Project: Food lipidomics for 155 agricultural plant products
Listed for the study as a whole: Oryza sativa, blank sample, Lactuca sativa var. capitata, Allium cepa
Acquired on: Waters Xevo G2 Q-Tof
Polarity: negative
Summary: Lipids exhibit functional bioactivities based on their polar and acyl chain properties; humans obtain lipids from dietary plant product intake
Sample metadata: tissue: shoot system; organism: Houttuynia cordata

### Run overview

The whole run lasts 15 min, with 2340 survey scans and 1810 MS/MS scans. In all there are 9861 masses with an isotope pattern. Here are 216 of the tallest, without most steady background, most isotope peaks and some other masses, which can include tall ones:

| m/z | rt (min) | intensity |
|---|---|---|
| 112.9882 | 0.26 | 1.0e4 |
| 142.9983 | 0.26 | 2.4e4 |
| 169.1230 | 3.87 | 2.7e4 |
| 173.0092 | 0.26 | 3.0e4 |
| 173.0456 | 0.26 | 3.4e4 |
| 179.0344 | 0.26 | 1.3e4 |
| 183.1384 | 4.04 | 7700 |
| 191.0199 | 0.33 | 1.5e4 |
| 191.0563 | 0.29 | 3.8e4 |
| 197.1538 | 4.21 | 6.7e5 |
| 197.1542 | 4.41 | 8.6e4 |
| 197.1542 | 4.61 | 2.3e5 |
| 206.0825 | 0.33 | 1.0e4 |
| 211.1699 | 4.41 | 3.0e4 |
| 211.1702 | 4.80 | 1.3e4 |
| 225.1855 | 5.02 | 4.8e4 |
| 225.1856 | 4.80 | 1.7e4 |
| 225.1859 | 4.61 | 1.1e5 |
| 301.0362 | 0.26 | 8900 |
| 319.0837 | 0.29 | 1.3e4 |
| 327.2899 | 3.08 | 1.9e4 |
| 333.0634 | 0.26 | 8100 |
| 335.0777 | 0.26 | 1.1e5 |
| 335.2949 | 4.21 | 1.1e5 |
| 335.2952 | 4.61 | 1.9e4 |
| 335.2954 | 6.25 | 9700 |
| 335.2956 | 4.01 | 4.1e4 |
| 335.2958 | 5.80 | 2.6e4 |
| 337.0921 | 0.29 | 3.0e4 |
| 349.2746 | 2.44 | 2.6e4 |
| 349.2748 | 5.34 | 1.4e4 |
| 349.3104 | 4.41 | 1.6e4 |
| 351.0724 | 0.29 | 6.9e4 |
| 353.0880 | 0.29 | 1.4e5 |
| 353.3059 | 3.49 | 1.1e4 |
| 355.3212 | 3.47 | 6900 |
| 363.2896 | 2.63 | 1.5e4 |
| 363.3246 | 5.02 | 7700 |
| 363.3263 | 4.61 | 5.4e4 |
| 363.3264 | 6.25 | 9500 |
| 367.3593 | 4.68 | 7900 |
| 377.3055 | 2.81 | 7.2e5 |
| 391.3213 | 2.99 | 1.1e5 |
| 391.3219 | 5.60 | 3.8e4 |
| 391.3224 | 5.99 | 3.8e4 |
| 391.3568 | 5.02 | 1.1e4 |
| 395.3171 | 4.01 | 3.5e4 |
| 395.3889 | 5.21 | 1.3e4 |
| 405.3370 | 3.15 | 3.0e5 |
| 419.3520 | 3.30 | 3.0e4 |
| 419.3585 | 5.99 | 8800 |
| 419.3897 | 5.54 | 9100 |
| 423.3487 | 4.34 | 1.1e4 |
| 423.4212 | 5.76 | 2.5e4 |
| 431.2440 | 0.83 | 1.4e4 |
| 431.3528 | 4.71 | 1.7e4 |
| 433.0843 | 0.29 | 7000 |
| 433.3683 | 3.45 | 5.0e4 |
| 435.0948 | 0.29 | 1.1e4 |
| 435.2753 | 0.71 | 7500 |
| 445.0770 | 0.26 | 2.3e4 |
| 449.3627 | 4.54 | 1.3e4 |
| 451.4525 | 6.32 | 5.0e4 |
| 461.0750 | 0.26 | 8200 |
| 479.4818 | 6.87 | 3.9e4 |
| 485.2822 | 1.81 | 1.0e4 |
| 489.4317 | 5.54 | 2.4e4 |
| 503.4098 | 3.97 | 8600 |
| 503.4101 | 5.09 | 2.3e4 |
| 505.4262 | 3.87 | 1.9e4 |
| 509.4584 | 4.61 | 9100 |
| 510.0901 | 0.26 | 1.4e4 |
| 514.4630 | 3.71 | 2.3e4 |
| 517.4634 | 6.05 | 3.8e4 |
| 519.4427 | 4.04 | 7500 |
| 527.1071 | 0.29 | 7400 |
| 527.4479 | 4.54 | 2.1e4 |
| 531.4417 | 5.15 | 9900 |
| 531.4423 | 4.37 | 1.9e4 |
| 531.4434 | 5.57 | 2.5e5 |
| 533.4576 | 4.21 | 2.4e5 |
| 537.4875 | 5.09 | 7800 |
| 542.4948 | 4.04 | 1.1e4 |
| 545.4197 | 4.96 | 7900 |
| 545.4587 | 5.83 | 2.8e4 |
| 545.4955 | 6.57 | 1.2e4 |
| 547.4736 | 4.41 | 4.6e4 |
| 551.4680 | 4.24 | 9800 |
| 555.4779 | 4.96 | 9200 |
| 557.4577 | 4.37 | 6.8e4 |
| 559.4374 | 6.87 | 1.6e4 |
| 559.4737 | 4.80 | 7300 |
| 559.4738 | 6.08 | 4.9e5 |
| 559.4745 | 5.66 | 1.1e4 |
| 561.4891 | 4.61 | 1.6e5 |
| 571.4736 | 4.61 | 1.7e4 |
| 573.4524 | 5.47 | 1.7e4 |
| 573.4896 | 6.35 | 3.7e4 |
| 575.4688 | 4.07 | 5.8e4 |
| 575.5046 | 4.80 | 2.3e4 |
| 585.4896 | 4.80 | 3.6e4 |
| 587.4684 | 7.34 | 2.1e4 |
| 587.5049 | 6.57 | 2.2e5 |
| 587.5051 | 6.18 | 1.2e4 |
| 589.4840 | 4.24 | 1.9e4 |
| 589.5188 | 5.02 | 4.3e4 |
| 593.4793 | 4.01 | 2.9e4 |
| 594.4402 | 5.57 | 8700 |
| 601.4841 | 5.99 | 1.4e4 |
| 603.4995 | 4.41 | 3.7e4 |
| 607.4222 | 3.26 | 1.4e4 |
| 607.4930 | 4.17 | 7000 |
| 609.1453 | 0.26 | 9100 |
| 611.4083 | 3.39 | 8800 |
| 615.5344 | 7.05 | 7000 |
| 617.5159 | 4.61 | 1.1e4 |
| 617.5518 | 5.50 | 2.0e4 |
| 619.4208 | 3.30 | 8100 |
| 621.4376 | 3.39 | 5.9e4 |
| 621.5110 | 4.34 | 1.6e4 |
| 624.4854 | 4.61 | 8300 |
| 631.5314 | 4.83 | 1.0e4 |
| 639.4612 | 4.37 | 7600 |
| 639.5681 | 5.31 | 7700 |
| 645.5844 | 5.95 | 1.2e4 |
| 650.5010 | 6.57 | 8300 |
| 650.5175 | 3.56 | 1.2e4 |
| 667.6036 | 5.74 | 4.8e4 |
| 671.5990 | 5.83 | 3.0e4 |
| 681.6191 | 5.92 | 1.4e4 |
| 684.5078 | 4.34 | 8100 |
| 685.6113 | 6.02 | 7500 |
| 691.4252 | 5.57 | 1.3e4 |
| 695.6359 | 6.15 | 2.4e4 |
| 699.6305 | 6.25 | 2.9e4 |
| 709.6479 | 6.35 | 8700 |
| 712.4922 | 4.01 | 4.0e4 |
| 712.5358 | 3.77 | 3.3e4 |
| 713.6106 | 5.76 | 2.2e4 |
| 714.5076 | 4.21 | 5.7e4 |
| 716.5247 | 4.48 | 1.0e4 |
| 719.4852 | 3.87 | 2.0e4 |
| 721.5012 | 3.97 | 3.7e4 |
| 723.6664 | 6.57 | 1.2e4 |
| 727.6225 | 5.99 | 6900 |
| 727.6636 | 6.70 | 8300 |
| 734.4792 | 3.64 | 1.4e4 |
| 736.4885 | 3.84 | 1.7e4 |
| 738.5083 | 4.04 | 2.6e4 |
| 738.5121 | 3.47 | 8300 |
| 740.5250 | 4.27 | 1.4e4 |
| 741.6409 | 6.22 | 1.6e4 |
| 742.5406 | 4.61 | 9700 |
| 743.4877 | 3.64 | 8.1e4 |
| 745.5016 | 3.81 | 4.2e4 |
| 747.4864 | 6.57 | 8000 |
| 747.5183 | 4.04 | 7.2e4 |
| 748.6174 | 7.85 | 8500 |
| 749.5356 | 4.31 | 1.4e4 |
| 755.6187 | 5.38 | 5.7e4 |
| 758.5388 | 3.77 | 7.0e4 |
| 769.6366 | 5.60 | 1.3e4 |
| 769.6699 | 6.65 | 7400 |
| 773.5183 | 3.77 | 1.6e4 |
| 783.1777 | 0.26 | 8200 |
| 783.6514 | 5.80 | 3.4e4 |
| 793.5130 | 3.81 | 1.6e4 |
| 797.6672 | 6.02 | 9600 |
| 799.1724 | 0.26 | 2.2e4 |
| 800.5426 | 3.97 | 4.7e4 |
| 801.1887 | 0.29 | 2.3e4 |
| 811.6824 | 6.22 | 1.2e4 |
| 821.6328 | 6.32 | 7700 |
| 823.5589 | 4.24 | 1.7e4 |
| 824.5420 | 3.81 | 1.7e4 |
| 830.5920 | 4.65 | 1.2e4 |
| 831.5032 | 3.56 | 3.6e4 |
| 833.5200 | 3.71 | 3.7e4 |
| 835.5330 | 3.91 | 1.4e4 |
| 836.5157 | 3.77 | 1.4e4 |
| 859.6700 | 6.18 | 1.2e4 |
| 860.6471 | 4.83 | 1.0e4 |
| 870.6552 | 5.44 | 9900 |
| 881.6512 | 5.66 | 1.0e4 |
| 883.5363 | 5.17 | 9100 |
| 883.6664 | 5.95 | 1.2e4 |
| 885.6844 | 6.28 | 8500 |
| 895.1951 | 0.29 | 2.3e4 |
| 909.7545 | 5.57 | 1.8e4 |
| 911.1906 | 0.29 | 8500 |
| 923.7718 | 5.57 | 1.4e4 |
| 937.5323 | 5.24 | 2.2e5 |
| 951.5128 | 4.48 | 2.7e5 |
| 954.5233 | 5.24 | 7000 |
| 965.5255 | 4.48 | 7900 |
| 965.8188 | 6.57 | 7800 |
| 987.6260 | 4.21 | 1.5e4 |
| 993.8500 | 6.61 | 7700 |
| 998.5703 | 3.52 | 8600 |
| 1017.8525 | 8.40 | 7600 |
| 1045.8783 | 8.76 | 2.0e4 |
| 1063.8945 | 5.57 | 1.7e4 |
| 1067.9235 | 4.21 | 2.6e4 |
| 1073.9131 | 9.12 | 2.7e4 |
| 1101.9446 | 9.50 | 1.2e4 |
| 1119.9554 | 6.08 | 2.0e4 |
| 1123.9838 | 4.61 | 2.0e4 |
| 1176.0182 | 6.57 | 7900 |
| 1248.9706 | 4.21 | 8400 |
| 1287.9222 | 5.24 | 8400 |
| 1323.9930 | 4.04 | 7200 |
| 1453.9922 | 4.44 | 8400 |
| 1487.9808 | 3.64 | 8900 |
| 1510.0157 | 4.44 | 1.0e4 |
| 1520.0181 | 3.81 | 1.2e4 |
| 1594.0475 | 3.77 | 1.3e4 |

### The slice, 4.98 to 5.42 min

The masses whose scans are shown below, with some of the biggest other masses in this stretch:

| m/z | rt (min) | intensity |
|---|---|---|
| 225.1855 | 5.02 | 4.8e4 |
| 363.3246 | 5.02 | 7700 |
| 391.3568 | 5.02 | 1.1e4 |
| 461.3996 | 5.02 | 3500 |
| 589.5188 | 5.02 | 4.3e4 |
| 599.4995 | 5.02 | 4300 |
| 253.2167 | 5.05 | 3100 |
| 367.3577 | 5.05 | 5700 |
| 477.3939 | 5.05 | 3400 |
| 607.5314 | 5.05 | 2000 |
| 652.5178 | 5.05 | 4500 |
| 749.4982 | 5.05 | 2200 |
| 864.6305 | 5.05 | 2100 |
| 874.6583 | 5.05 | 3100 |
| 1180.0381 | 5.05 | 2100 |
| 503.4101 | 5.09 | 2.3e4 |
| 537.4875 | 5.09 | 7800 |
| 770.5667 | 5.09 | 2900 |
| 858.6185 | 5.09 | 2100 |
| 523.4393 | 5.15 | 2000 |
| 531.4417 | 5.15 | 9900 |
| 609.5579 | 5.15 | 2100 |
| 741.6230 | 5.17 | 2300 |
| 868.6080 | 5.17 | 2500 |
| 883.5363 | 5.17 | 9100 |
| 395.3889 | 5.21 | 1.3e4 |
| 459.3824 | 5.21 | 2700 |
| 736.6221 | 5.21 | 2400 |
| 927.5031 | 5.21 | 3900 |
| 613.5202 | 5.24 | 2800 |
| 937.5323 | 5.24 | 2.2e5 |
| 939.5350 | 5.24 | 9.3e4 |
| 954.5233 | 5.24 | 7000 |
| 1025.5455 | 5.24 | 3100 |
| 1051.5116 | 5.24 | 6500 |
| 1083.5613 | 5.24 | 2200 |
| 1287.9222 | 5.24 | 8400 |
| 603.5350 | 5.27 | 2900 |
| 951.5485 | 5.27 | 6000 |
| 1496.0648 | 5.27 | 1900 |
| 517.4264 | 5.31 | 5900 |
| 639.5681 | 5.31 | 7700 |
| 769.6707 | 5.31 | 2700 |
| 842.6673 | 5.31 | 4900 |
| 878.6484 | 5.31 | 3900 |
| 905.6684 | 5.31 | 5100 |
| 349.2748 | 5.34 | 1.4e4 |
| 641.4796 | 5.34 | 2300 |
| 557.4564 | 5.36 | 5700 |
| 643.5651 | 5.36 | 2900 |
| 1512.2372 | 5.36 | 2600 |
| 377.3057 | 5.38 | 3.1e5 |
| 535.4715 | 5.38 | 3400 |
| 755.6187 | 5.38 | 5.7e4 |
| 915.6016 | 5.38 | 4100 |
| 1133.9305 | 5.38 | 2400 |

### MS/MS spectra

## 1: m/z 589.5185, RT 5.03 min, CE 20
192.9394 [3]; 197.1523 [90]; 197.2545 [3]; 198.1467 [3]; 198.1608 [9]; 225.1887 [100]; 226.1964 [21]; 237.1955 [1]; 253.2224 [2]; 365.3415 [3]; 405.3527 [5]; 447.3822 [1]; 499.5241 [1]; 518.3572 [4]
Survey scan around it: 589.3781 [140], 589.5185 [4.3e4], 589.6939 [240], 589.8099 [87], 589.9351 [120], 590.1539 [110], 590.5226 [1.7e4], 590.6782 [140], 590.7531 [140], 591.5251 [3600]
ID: Ion formula probably C38H69O4-. This scan alone may not settle the call. Some main peaks are unassigned, so the spectrum may be mixed.

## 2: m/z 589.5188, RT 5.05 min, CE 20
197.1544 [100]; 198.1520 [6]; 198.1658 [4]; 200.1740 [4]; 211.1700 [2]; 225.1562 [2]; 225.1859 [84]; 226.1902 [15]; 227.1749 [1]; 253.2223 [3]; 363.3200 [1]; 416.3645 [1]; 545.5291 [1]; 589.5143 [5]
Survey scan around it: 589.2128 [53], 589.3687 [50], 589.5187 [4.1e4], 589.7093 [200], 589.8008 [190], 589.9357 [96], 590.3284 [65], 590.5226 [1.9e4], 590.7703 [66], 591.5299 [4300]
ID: Ion formula probably C38H69O4-.
Possible structures for C38H70O4 [M-H]- (probability): 4% 8-[(13Z,16Z)-tetracosa-13,16-dienoyl]oxytetradecanoic acid, CCCCCCCC=CCC=CCCCCCCCCCCCC(=O)OC(CCCCCC)CCCCCCC(=O)O; 4% 9-[(Z)-tetradec-9-enoyl]oxytetracos-13-enoic acid, CCCCC=CCCCCCCCC(=O)OC(CCCC=CCCCCCCCCCC)CCCCCCCC(=O)O; 3% 2-dodec-11-enoyloxytetradecyl dodec-11-enoate, C=CCCCCCCCCCC(=O)OCC(CCCCCCCCCCCC)OC(=O)CCCCCCCCCC=C; 3% CCCCC=CCCCCCCCC(=O)OC(CCCCCCCCCCCC=CCCCCCCCC)CC(=O)O (in silico); 86% other
Annotated peaks: 589.5143: C38H69O4- precursor; 225.1859: C14H25O2-; 197.1544: C12H21O2-

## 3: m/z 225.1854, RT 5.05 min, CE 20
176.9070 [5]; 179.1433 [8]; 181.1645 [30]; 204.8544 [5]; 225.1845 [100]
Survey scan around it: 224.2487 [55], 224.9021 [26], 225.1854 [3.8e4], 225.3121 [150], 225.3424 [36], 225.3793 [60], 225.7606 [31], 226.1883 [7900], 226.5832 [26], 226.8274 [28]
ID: Elutes with scan 2, whose fragments include this mass, so it may be a piece formed before the scan. Without that clue: Likely formula C14H26O2 ([M-H]-, ion C14H25O2-).

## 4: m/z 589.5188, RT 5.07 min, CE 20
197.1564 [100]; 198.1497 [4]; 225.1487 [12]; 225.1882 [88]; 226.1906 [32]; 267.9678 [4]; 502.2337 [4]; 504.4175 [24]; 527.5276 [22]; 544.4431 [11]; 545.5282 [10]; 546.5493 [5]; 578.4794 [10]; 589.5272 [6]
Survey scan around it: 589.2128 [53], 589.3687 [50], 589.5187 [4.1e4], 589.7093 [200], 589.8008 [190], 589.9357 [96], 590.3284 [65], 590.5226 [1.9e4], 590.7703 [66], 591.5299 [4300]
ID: Ion formula probably C38H69O4-. This scan alone may not settle the call.

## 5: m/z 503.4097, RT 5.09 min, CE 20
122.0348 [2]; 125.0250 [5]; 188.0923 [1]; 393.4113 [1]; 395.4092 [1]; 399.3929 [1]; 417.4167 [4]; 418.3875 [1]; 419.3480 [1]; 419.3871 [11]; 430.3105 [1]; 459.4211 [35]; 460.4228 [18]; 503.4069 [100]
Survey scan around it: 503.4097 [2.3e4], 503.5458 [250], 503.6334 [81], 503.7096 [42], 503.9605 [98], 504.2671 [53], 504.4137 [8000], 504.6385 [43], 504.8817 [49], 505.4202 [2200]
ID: Mass differences fit CO2 to 459.4211. By mass alone: 125.0250 C6H5O3-.

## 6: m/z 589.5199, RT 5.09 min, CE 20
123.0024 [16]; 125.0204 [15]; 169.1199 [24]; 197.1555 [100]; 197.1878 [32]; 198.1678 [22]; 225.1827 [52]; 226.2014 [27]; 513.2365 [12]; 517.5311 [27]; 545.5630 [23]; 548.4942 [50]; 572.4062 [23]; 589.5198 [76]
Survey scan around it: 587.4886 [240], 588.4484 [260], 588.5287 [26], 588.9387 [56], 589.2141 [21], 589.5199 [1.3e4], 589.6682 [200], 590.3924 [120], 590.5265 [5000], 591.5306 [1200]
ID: Ion formula probably C38H69O4-. Some main peaks are unassigned, so the spectrum may be mixed.

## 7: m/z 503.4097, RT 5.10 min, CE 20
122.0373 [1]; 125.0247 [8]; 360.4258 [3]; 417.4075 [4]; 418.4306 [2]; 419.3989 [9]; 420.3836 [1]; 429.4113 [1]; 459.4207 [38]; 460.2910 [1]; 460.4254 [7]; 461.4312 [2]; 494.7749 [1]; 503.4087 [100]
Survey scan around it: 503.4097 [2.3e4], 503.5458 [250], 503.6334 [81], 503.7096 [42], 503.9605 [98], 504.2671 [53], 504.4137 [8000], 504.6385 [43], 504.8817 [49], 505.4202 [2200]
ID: Formula candidates: C32H55O4-, score 0.51. If right, neutral C32H56O4, [M-H]-. Under C32H55O4-: assigned product ions: 459.4207 C31H55O2-, 417.4075 C29H53O-, 125.0247 C6H5O3-. Mass differences fit CO2 to 459.4207, C3H2O3 to 417.4075.

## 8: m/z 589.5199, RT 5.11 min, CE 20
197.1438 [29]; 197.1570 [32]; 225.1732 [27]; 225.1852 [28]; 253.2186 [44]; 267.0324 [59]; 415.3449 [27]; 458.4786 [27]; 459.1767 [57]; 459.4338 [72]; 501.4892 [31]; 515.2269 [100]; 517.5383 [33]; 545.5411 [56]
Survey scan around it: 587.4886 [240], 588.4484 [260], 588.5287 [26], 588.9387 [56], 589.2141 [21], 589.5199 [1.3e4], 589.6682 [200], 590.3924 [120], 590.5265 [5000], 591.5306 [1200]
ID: Ion formula probably C38H69O4-. Some main peaks are unassigned, so the spectrum may be mixed.

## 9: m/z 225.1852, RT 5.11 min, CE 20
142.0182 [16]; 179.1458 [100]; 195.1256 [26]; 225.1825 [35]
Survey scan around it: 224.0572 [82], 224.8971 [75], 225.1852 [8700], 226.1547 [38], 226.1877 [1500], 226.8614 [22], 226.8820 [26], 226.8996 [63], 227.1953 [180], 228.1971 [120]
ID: Appears at about the same time as scan 2, whose fragments include this mass, so it may be a piece broken off in the ion source. From this scan alone: Ion formula probably C14H25O2-. May be an in-source fragment.

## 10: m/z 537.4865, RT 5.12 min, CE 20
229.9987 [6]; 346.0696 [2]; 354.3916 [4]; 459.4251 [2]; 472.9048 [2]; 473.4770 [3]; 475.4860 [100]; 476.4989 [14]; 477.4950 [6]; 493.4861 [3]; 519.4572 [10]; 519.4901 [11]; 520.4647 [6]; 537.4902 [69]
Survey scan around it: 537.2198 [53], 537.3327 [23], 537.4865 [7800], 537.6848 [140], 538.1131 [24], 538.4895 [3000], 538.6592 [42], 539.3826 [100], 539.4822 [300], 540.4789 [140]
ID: Ion formula probably C34H65O4-.
Possible structures for C34H66O4 [M-H]- (probability): 34% tetratriacontanedioic acid, O=C(O)CCCCCCCCCCCCCCCCCCCCCCCCCCCCCCCCC(=O)O; 66% other
Annotated peaks: 537.4902: C34H65O4- precursor; 475.4860: C33H63O- (CH2O3 lost)

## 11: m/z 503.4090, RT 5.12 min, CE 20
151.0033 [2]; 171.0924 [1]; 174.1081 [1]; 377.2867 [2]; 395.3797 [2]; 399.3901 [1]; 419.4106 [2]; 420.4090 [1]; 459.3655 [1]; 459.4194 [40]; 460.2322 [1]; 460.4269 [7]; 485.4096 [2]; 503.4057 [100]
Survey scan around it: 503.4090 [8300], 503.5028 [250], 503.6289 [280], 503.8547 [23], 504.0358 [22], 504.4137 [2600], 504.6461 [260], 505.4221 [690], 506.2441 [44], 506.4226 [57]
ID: Formula candidates: C32H55O4-, score 0.36. Mass differences fit CO2 to 459.4194.

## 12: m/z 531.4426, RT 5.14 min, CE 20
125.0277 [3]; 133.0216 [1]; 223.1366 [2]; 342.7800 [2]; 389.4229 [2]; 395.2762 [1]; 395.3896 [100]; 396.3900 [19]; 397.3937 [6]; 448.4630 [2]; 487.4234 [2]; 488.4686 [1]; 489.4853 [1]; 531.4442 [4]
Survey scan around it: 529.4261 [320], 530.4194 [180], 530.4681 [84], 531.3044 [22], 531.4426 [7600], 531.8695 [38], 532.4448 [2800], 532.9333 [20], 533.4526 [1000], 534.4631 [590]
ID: Ion formula probably C34H59O4-. The call may need more than this one scan.
Annotated peaks: 531.4442: C34H59O4- precursor; 395.3896: C26H51O2- (C8H8O2 lost)

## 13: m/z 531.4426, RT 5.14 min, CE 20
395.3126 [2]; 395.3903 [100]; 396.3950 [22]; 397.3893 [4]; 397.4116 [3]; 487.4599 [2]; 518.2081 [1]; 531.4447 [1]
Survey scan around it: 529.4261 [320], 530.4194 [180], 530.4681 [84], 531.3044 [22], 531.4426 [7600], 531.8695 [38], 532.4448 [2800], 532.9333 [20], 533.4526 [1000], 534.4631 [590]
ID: Likely formula C34H60O4 ([M-H]-, ion C34H59O4-). Class: Phenols.
Possible structures for C34H60O4 [M-H]- (probability): 15% CCCCCCCCCCCCCCCCCCCCCCCCCC(=O)OCCc1ccc(O)c(O)c1 (in silico); 5% tetracosyl 3-(4-hydroxy-3-methoxyphenyl)propanoate, CCCCCCCCCCCCCCCCCCCCCCCCOC(=O)CCc1ccc(O)c(OC)c1; 80% other
Annotated peaks: 531.4447: C34H59O4- precursor; 395.3903: C26H51O2- (C8H8O2 lost)

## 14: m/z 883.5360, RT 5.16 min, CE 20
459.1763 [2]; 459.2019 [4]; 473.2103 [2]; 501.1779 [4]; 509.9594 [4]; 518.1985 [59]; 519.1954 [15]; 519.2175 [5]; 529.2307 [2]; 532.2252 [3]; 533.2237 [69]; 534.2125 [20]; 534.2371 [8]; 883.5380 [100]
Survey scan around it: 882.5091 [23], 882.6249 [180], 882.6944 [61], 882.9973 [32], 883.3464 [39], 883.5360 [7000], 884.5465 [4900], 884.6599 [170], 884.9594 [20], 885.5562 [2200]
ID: Ion formula probably C55H71N4O6-. Class: Tetrapyrroles and derivatives.
Annotated peaks: 883.5380: C55H71N4O6- precursor; 534.2371: C33H32N3O4-; 534.2125: C33H30N2O5-•; 532.2252: C33H30N3O4-; 519.2175: C34H31O5-; 518.1985: C33H28NO5-; 459.2019: C26H27N4O4-

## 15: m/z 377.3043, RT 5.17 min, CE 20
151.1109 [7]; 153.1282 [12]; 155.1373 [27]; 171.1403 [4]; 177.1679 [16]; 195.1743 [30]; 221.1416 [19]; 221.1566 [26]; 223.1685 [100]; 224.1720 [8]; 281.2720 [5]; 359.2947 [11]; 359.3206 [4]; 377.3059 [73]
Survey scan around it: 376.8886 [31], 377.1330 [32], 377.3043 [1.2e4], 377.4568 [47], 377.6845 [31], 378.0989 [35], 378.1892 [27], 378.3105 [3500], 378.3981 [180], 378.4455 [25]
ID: Ion formula C24H41O3-; adduct and structure open. This scan alone may not settle the call.
Annotated peaks: 377.3059: C24H41O3- precursor; 359.2947: C24H39O2- (H2O lost); 223.1685: C14H23O2- (C10H18O lost); 195.1743: C13H23O- (C11H18O2 lost); 153.1282: C10H17O-

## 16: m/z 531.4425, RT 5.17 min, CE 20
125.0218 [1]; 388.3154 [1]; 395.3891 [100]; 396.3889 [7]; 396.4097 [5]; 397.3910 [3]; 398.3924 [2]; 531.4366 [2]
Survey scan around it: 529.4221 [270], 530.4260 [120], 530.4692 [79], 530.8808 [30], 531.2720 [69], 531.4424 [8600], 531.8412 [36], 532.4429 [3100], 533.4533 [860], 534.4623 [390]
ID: Likely formula C34H60O4 ([M-H]-, ion C34H59O4-). Class: Phenols.
Possible structures for C34H60O4 [M-H]- (probability): 15% CCCCCCCCCCCCCCCCCCCCCCCCCC(=O)OCCc1ccc(O)c(O)c1 (in silico); 5% tetracosyl 3-(4-hydroxy-3-methoxyphenyl)propanoate, CCCCCCCCCCCCCCCCCCCCCCCCOC(=O)CCc1ccc(O)c(OC)c1; 80% other
Annotated peaks: 531.4366: C34H59O4- precursor; 395.3891: C26H51O2- (C8H8O2 lost)

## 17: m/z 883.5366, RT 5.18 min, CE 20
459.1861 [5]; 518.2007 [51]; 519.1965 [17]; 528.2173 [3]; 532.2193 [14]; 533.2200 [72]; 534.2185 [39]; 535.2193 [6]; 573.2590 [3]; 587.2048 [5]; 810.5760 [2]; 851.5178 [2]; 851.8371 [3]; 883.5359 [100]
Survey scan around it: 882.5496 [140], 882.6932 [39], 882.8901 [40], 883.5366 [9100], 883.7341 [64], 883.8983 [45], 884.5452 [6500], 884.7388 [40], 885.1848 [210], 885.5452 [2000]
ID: Ion formula probably C55H71N4O6-. Class: Tetrapyrroles and derivatives.
Annotated peaks: 883.5359: C55H71N4O6- precursor; 533.2200: C32H29N4O4-; 528.2173: C35H30NO4-; 459.1861: C34H23N2-

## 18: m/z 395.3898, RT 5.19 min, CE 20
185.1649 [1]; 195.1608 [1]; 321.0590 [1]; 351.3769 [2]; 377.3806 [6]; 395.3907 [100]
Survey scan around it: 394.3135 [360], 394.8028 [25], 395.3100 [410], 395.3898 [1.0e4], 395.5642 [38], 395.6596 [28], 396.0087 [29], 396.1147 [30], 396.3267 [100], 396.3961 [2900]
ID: Likely formula C26H52O2 ([M-H]-, ion C26H51O2-). Class: Fatty Acyls.
Annotated peaks: 395.3907: C26H51O2- precursor; 377.3806: C26H49O- (H2O lost)

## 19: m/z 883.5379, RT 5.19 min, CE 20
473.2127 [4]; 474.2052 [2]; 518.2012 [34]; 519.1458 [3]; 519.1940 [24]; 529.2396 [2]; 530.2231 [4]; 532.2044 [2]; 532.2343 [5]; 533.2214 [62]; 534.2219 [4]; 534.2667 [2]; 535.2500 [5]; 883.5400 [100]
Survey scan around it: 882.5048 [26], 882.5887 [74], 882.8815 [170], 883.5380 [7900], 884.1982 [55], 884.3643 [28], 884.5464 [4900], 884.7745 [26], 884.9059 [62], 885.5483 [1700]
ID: Ion formula probably C55H71N4O6-. Class: Tetrapyrroles and derivatives.
Annotated peaks: 883.5400: C55H71N4O6- precursor; 533.2214: C32H29N4O4-; 519.1940: C32H27N2O5-; 473.2127: C33H29O3-

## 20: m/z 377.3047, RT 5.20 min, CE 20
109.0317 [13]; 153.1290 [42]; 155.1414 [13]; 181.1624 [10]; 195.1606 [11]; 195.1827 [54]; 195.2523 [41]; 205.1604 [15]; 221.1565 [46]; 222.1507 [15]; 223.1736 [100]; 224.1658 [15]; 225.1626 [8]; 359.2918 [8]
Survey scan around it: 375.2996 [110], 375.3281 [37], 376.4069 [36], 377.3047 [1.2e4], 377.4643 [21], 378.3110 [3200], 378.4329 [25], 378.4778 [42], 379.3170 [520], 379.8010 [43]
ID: By mass alone: 153.1290 C10H17O-.

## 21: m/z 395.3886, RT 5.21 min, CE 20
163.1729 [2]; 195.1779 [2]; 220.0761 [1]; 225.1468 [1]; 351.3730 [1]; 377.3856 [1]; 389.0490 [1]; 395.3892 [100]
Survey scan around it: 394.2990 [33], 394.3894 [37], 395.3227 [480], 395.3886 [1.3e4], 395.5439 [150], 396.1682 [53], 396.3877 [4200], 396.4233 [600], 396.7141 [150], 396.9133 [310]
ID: Ion formula probably C26H51O2-.

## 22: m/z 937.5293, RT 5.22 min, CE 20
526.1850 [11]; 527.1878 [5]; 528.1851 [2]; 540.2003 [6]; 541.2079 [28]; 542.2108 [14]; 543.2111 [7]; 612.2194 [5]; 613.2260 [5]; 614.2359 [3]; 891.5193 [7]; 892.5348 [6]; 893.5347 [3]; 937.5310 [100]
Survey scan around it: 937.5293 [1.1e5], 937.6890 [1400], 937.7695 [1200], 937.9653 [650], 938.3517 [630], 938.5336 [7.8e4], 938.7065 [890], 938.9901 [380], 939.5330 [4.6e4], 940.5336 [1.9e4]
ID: Mass differences fit CO2 to 893.5347, CH2O2 to 891.5193.

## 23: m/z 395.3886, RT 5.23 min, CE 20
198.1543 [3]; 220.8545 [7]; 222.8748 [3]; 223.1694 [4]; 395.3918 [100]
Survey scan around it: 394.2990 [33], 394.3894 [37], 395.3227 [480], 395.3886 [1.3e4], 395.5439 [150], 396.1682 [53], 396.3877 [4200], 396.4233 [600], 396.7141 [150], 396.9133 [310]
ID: Ion formula probably C26H51O2-.

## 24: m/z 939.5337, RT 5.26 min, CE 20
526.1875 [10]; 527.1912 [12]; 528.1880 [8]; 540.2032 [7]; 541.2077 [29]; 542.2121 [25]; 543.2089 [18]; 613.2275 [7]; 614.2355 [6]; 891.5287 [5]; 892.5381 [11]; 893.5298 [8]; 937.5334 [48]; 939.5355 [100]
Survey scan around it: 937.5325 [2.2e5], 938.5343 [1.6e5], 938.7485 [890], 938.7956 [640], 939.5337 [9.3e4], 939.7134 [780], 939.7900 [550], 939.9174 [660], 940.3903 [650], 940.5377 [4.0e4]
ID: Mass differences fit CH2O2 to 893.5298, CH4S to 891.5287.

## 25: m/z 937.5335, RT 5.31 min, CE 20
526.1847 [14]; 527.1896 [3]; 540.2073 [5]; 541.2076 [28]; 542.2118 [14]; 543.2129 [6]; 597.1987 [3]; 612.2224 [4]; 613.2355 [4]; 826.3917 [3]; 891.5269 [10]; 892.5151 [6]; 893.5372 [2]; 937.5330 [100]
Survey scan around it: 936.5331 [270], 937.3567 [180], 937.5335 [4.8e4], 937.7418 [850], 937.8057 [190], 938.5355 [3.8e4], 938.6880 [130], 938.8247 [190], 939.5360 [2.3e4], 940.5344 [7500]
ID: Mass differences fit CH3NO to 892.5151, CH2O2 to 891.5269.

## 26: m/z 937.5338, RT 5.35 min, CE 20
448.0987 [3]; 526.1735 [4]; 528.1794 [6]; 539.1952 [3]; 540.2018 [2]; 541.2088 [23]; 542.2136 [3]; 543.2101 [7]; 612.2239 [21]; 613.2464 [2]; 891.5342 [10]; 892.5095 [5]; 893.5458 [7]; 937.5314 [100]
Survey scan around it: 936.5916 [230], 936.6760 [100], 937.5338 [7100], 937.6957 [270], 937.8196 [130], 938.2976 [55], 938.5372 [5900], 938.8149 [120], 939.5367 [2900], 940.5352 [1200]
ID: Mass differences fit CO2 to 893.5458, CH3NO to 892.5095.

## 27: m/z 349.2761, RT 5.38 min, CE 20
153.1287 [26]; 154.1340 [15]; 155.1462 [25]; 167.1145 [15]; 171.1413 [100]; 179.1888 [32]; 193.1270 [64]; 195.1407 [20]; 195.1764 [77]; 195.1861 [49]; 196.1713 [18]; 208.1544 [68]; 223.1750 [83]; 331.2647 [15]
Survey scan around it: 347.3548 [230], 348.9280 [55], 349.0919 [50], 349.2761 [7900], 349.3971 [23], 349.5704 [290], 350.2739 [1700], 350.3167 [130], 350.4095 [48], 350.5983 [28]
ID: Mass differences fit H2O to 331.2647. By mass alone: 153.1287 C10H17O-.

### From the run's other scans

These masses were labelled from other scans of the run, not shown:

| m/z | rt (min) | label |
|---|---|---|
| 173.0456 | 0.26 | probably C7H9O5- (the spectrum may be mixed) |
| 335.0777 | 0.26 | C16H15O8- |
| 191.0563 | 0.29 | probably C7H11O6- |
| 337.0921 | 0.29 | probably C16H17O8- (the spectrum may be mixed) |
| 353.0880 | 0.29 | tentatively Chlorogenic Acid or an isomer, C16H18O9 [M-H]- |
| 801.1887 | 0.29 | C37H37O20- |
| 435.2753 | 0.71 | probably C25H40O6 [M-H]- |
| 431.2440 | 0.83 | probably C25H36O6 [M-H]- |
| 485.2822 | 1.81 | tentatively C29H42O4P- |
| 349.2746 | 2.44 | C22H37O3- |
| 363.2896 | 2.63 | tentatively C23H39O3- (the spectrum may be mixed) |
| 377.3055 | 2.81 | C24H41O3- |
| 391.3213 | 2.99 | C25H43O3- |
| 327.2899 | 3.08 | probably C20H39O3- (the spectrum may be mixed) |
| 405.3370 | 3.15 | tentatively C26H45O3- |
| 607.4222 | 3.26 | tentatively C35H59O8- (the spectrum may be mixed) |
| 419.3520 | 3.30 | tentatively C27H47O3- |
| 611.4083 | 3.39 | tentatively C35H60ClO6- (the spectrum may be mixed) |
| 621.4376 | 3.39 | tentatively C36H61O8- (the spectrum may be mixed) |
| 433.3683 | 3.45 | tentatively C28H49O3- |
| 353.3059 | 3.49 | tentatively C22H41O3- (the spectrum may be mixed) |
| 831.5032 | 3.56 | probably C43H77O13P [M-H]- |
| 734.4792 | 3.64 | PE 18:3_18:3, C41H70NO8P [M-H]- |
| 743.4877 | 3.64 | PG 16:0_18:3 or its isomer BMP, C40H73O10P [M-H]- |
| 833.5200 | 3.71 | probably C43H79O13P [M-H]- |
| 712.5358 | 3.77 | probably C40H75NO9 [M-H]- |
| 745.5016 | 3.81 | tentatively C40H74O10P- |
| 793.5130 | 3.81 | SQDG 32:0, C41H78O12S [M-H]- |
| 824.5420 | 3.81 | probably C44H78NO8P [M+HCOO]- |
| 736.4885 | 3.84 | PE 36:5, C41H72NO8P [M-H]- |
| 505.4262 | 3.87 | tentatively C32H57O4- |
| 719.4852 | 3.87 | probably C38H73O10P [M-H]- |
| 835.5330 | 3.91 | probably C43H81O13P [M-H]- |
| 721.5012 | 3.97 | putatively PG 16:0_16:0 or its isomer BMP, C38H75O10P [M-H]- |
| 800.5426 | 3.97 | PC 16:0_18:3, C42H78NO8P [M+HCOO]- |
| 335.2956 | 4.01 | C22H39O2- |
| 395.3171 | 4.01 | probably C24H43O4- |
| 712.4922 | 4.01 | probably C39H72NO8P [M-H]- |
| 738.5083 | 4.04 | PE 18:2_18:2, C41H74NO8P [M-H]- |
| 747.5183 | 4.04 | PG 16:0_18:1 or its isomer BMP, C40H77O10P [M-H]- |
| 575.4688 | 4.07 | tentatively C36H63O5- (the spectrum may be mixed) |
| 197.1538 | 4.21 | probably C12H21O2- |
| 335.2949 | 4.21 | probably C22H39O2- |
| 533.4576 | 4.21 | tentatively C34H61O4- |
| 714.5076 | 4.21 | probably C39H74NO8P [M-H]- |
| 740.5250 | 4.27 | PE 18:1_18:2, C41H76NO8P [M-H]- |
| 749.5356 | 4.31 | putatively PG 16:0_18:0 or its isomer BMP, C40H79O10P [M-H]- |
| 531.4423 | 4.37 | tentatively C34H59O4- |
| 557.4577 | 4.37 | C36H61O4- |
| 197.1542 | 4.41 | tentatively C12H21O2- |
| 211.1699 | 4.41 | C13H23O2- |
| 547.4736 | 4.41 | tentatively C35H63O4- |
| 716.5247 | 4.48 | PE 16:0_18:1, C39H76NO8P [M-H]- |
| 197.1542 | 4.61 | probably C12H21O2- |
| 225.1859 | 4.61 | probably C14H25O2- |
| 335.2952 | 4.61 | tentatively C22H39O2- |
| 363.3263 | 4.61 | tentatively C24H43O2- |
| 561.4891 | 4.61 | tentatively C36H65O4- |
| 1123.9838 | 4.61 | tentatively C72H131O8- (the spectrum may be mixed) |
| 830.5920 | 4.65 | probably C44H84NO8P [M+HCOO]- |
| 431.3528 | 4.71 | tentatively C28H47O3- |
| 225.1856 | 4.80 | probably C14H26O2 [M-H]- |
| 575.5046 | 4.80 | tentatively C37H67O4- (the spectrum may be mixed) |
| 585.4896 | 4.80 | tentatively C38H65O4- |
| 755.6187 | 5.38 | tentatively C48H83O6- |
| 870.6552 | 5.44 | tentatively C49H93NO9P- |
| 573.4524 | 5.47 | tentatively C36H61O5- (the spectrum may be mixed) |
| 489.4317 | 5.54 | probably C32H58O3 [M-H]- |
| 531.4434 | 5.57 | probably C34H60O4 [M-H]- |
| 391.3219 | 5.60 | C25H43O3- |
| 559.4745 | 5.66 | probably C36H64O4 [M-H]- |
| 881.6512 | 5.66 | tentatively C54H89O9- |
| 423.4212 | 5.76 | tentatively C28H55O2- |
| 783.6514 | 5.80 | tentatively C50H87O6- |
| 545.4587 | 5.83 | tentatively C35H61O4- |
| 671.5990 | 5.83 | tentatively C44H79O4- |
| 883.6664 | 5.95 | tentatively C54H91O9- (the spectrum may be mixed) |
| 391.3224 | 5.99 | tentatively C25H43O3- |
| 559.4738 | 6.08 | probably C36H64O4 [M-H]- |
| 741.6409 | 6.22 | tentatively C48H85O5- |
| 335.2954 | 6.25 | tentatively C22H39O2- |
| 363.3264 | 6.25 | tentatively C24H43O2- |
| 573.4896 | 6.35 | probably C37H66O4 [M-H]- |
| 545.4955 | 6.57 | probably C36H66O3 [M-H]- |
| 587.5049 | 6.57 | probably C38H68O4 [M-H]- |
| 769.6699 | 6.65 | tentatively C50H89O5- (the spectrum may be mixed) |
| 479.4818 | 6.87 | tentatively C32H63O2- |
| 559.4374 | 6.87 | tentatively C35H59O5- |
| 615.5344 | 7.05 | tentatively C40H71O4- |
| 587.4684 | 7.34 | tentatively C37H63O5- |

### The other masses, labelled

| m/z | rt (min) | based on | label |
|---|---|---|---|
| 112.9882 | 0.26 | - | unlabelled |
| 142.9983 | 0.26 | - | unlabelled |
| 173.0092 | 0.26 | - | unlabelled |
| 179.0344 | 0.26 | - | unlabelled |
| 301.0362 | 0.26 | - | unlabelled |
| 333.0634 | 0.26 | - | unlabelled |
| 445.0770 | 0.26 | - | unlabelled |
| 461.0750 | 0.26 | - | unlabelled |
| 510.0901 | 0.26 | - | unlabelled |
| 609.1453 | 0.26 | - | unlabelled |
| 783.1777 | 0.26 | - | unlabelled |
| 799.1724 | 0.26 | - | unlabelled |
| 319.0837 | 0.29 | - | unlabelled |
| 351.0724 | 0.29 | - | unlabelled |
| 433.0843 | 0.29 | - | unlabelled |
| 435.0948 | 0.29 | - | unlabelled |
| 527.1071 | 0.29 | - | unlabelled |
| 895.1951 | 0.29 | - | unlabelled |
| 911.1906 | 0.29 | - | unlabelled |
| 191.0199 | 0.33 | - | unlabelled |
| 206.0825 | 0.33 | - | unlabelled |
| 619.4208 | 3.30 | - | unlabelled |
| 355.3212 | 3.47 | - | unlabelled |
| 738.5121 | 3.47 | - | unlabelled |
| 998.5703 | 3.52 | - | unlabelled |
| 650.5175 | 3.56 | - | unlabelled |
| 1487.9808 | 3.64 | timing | probably [2M-H]- of the molecule that gives 743.4877 (PG 16:0_18:3 or its isomer BMP) |
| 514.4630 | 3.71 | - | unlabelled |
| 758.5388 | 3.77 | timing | probably [M+HCOO]- of the molecule that gives 712.5358 (C40H75NO9) |
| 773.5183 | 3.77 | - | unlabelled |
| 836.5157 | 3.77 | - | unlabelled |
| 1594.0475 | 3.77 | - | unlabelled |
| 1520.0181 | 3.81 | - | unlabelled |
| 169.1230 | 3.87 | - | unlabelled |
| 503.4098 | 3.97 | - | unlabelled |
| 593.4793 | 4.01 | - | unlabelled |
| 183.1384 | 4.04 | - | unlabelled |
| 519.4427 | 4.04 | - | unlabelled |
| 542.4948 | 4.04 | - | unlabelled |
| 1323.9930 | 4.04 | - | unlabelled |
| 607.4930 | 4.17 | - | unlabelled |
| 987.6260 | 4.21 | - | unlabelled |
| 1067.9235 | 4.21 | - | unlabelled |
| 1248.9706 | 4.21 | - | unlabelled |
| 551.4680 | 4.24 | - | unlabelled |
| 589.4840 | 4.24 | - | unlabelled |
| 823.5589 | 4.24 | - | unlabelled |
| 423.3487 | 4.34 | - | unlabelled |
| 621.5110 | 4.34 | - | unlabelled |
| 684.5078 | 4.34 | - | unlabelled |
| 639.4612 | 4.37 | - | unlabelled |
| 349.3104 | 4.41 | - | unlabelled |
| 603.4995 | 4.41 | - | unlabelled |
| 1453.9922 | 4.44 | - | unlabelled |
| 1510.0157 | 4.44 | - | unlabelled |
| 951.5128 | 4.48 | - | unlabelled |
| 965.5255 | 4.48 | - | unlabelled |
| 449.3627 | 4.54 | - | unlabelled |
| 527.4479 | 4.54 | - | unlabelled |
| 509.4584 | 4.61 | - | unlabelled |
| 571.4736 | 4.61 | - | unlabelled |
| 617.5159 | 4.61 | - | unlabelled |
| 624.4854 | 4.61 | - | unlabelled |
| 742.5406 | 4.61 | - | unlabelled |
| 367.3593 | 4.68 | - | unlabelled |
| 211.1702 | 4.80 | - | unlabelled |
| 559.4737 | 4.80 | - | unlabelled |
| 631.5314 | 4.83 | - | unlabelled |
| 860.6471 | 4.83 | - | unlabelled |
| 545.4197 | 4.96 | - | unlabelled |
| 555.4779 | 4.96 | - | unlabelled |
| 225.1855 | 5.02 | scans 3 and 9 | probably C14H26O2 [M-H]- |
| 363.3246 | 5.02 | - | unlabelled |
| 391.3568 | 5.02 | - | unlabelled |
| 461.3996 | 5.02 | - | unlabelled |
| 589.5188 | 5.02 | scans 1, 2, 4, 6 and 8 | tentatively C38H69O4- (the spectrum may be mixed) |
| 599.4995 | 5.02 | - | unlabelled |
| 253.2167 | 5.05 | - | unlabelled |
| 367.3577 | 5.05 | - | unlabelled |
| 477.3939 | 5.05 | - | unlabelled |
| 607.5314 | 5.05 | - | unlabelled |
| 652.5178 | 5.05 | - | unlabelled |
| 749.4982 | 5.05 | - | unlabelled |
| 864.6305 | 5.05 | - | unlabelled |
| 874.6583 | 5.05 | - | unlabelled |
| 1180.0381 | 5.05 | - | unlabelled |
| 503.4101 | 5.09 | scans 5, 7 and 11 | unlabelled |
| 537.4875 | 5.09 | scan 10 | tentatively C34H65O4- |
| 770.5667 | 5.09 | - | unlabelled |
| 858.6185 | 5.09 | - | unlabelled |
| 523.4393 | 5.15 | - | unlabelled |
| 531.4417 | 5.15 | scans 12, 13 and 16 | probably C34H60O4 [M-H]- |
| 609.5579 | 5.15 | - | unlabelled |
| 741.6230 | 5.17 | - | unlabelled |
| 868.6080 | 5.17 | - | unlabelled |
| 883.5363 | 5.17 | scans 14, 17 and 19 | tentatively C55H71N4O6- |
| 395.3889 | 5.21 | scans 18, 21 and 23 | probably C26H52O2 [M-H]- |
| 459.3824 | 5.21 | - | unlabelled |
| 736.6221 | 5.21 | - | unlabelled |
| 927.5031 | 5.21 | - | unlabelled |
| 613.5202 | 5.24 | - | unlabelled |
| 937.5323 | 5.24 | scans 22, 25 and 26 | unlabelled |
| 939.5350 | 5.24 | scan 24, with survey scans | probably an isotope peak of 937.5323 |
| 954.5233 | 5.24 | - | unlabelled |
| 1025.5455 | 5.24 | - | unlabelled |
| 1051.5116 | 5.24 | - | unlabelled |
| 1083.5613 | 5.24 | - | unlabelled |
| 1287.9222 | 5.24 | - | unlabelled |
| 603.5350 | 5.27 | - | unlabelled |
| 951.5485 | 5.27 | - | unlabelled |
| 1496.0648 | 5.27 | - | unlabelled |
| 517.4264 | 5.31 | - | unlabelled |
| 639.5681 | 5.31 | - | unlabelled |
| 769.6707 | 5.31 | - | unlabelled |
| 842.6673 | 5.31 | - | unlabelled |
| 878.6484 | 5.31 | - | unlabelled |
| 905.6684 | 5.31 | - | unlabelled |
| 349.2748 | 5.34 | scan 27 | unlabelled |
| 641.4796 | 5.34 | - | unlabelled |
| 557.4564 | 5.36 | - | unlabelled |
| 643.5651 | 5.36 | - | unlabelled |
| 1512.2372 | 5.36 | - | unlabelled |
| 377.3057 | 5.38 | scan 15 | probably C24H41O3- |
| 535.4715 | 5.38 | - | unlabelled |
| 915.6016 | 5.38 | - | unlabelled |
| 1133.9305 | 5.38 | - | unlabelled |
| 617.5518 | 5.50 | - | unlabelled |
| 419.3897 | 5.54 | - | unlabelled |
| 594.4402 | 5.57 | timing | probably [M+NO3]- of the molecule that gives 531.4434 (C34H60O4) |
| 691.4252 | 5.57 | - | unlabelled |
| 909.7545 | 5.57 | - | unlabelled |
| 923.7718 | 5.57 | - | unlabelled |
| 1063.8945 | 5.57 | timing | probably [2M-H]- of the molecule that gives 531.4434 (C34H60O4) |
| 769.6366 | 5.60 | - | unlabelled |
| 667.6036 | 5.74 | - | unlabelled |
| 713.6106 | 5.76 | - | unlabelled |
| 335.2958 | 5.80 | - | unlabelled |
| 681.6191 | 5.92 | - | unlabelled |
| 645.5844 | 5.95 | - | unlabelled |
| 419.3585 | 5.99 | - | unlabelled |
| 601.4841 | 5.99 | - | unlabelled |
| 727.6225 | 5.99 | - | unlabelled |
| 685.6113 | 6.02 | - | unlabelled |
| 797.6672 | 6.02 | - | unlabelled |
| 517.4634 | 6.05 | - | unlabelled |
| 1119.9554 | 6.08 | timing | probably [2M-H]- of the molecule that gives 559.4738 (C36H64O4) |
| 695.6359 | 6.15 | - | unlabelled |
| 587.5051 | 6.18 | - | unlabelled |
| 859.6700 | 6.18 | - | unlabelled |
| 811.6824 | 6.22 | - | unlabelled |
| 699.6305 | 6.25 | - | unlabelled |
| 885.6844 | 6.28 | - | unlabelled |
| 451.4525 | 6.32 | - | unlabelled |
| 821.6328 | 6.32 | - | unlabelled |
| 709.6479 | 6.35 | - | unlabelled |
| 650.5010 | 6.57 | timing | probably [M+NO3]- of the molecule that gives 587.5049 (C38H68O4) |
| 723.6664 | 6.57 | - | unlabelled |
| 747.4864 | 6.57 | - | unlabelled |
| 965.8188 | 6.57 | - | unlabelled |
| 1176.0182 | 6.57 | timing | probably [2M-H]- of the molecule that gives 587.5049 (C38H68O4) |
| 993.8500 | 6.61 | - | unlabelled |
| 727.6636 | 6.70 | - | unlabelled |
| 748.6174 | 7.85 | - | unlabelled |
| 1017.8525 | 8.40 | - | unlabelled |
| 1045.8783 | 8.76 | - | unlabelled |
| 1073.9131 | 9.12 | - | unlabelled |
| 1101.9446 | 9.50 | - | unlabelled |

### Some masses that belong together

- At 3.64 min, 2 masses probably come from one molecule, PG 16:0_18:3 or its isomer BMP (C40H73O10P): 743.4877 [M-H]- and 1487.9808 [2M-H]-.
- At 3.77 min, 2 masses probably come from one molecule, C40H75NO9: 712.5358 [M-H]- and 758.5388 [M+HCOO]-.
- At 5.57 min, 3 masses probably come from one molecule, C34H60O4: 531.4434 [M-H]-, 594.4402 [M+NO3]- and 1063.8945 [2M-H]-.
- At 6.08 min, 2 masses probably come from one molecule, C36H64O4: 559.4738 [M-H]- and 1119.9554 [2M-H]-.
- At 6.57 min, 3 masses probably come from one molecule, C38H68O4: 587.5049 [M-H]-, 650.5010 [M+NO3]- and 1176.0182 [2M-H]-.